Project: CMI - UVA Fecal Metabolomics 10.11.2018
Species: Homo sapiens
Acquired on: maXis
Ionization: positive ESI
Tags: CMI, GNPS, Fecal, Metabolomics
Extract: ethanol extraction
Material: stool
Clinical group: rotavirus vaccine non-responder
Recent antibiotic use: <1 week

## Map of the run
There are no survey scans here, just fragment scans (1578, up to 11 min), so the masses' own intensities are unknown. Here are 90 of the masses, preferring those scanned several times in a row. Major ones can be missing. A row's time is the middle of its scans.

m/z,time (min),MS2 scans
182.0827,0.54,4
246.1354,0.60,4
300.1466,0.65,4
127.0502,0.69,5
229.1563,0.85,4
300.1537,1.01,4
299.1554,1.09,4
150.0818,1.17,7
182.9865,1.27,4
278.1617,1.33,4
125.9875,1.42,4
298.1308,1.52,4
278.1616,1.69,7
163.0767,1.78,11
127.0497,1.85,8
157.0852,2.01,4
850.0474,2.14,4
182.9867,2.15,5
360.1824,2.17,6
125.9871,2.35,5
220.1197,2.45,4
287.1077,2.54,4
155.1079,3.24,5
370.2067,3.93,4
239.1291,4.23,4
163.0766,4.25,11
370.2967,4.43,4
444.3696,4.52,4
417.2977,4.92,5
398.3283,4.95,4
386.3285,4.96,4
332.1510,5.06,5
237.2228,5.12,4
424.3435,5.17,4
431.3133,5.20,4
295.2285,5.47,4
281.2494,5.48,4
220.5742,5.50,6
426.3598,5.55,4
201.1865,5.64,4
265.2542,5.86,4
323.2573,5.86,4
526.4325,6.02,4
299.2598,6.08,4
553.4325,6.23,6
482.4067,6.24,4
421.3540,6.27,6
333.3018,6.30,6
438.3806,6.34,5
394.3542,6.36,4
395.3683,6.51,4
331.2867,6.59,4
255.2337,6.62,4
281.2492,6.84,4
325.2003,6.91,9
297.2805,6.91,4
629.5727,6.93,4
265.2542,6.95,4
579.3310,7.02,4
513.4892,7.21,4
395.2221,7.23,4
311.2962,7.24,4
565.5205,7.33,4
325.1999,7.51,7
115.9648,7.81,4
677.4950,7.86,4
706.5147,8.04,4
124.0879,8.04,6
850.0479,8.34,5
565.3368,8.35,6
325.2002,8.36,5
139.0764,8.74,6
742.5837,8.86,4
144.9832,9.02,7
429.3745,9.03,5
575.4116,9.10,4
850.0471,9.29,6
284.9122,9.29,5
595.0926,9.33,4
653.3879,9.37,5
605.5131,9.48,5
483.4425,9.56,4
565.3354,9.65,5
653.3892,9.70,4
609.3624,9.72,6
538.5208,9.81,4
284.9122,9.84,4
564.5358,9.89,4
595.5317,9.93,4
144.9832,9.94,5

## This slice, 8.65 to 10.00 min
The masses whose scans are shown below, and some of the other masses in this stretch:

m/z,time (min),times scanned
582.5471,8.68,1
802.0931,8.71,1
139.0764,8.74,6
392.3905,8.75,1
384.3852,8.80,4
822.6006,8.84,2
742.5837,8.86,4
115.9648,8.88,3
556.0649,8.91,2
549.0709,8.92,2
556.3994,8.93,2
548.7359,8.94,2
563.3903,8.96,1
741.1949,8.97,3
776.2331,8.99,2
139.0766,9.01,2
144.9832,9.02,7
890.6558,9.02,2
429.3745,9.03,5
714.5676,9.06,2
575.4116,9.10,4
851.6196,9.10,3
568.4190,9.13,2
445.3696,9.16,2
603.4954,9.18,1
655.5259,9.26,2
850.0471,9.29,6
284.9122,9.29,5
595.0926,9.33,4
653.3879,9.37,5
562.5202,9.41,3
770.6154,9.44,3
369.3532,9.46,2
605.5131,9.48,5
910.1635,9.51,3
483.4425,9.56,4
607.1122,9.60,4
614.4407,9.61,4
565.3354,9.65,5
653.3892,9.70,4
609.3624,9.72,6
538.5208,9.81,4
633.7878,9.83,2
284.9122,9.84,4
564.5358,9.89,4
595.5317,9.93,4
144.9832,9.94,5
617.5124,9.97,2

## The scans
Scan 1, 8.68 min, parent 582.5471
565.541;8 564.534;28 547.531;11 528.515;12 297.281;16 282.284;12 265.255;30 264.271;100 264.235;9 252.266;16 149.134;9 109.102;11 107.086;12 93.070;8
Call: Probably Cer 36:1;O3, C36H71NO4, as [M+H]+. Estimated probability 0.83.
Annotated peaks: m/z 93.070 C7H9+; m/z 107.086 C8H11+; m/z 109.102 C8H13+; m/z 149.134 C11H17+; m/z 264.235 C17H30NO+; m/z 264.271 C18H34N+; m/z 265.255 C18H33O+; m/z 297.281 C19H37O2+; m/z 528.515 C36H66NO+ loss of 3 H2O

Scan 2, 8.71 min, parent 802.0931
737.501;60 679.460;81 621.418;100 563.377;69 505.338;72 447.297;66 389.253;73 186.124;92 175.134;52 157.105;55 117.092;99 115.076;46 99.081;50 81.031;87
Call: Fragments with one fitting formula: 115.076 C6H11O2+, 99.081 C6H11O+. No formula scored well. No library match.

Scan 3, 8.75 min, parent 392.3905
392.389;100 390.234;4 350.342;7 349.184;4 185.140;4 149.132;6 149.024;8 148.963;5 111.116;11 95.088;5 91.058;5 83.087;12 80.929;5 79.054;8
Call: Tentative composition C26H50NO+.

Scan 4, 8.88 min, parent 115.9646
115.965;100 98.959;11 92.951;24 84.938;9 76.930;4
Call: Reads as inorganic or metal-containing ion. This scan alone may not settle the call. Estimated probability 0.76.

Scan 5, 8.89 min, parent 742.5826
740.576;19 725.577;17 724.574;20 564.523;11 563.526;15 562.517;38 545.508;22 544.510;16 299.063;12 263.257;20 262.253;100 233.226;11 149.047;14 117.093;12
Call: Tentative composition C42H80NO9+.

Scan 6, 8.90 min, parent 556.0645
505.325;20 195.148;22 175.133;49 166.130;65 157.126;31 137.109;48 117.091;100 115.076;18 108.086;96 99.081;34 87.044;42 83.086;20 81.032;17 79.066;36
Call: Tentative composition C22H18Cl2F6N3O3+. This scan alone may not settle the call. Estimated probability 0.72.
Ranked candidates for C22H17Cl2F6N3O3 [M+H]+: Fluralaner, Cc1cc(C2=NOC(c3cc(Cl)cc(Cl)c3)(C(F)(F)F)C2)ccc1C(=O)NCC(O)=NCC(F)(F)F, p=0.16; something else, p=0.84
Annotated peaks: m/z 81.032 C3H3N3+•; m/z 83.086 C6H11+; m/z 87.044 C4H7O2+; m/z 99.081 C6H11O+; m/z 115.076 C6H11O2+; m/z 117.091 C6H13O2+

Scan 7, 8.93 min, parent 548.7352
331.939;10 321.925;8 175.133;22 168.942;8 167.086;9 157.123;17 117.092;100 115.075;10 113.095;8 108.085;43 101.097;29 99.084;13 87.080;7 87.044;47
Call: Fragments with one fitting formula: 101.097 C6H13O+, 87.044 C4H7O2+. No formula scored well. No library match.

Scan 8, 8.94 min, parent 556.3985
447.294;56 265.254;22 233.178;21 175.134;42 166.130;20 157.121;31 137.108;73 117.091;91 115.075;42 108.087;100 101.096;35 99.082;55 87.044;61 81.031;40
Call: Fragments with one fitting formula: 137.108 C8H13N2+, 99.082 C6H11O+, 87.044 C4H7O2+. No formula scored well. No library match.

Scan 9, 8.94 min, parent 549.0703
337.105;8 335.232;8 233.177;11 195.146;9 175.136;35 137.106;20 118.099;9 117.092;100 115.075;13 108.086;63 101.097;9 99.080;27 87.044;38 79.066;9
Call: Fragments with one fitting formula: 118.099 C4H12N3O+, 87.044 C4H7O2+. No formula scored well. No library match.

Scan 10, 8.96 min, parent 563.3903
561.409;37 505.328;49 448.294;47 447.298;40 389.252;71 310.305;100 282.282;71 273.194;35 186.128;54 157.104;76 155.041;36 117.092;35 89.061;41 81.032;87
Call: Fragments with one fitting formula: 117.092 C6H13O2+, 89.061 C4H9O2+. No formula scored well. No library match.

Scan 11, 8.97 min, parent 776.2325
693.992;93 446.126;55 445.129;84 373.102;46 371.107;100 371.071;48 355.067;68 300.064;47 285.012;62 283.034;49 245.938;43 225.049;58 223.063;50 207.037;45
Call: Reads as siloxane background ion. This scan alone may not settle the call. Estimated probability 0.93.

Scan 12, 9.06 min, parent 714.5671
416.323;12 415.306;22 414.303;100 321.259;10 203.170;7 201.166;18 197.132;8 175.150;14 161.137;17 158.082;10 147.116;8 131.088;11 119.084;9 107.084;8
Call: C44H76NO6+; most likely C44H75NO6 as [M+H]+. No structure assigned. Estimated probability 0.89. Likely class: Steroids and steroid derivatives. This scan alone may not settle the call.
Annotated peaks: m/z 158.082 C7H12NO3+; m/z 175.150 C13H19+; m/z 201.166 C15H21+; m/z 321.259 C24H33+; m/z 414.303 C26H40NO3+

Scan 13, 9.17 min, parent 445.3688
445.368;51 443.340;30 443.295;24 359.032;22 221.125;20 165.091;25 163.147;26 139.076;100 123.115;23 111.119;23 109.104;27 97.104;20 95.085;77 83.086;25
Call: Composition C29H49O3+; not identified further. This scan alone may not settle the call.

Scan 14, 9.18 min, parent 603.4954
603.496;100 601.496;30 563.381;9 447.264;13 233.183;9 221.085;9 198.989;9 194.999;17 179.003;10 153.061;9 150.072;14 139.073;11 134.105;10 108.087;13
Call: Tentative composition C36H68NaO5+. Another ion of the same compound would help confirm this.

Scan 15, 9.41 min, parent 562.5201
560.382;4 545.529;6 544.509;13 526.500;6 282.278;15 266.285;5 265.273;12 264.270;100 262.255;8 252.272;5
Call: A weak lead: Cer 36:3;O2, C36H67NO3, [M+H]+. Estimated probability 0.54.
Annotated peaks: m/z 252.272 C17H34N+; m/z 262.255 C18H32N+; m/z 264.270 C18H34N+; m/z 266.285 C18H36N+; m/z 526.500 C36H64NO+ loss of 2 H2O; m/z 544.509 C36H66NO2+ loss of H2O

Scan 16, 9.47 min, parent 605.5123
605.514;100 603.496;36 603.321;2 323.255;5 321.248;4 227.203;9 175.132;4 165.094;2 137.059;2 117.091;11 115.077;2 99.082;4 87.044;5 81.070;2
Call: Tentative composition C36H70NaO5+. Another ion of the same compound would help confirm this.

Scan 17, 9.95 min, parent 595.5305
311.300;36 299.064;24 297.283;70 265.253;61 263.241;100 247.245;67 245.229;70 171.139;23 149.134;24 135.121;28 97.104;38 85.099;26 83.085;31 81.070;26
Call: Tentative composition C37H71O5+. This scan alone may not settle the call.

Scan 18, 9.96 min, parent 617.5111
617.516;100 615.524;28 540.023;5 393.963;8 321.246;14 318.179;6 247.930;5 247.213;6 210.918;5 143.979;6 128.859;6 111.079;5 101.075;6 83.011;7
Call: Tentative composition C37H70NaO5+. Another ion of the same compound would help confirm this.

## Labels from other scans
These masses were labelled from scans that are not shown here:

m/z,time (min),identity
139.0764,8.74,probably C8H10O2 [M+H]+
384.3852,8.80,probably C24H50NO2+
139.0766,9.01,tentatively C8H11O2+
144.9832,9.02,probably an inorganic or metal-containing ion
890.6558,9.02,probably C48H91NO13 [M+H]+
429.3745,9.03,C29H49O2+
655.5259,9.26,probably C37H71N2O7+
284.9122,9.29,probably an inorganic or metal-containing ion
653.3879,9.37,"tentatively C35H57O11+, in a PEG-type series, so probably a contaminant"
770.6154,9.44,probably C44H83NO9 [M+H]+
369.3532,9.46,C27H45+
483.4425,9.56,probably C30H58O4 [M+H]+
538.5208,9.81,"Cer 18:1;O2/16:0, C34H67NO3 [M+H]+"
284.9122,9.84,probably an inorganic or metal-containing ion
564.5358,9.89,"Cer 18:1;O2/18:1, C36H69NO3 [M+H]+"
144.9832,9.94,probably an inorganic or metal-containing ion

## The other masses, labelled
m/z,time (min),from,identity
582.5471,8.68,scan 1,"likely Cer 36:1;O3, C36H71NO4 [M+H]+"
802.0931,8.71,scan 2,unlabelled
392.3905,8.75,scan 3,tentatively C26H50NO+
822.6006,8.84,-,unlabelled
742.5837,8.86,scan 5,tentatively C42H80NO9+
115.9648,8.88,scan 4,probably an inorganic or metal-containing ion
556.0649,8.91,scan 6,tentatively C22H18Cl2F6N3O3+
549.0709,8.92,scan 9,unlabelled
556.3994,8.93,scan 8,unlabelled
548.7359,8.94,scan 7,unlabelled
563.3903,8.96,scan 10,unlabelled
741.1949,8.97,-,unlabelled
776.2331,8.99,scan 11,probably a siloxane background ion
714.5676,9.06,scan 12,probably C44H75NO6 [M+H]+
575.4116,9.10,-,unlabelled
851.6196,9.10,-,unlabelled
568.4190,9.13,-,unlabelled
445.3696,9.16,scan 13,probably C29H49O3+
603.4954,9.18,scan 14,tentatively C36H68NaO5+
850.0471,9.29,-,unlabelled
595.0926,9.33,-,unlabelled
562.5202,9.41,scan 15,"tentatively Cer 36:3;O2, C36H67NO3 [M+H]+"
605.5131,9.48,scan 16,tentatively C36H70NaO5+
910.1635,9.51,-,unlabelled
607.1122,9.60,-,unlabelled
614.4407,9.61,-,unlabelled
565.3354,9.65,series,"probably a PEG-type polymer or detergent, one of a series 44.026 Da apart in neutral mass"
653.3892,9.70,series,"probably a PEG-type polymer or detergent, one of a series 44.026 Da apart in neutral mass"
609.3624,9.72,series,"probably a PEG-type polymer or detergent, one of a series 44.026 Da apart in neutral mass"
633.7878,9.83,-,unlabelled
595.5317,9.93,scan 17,tentatively C37H71O5+
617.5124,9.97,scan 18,tentatively C37H70NaO5+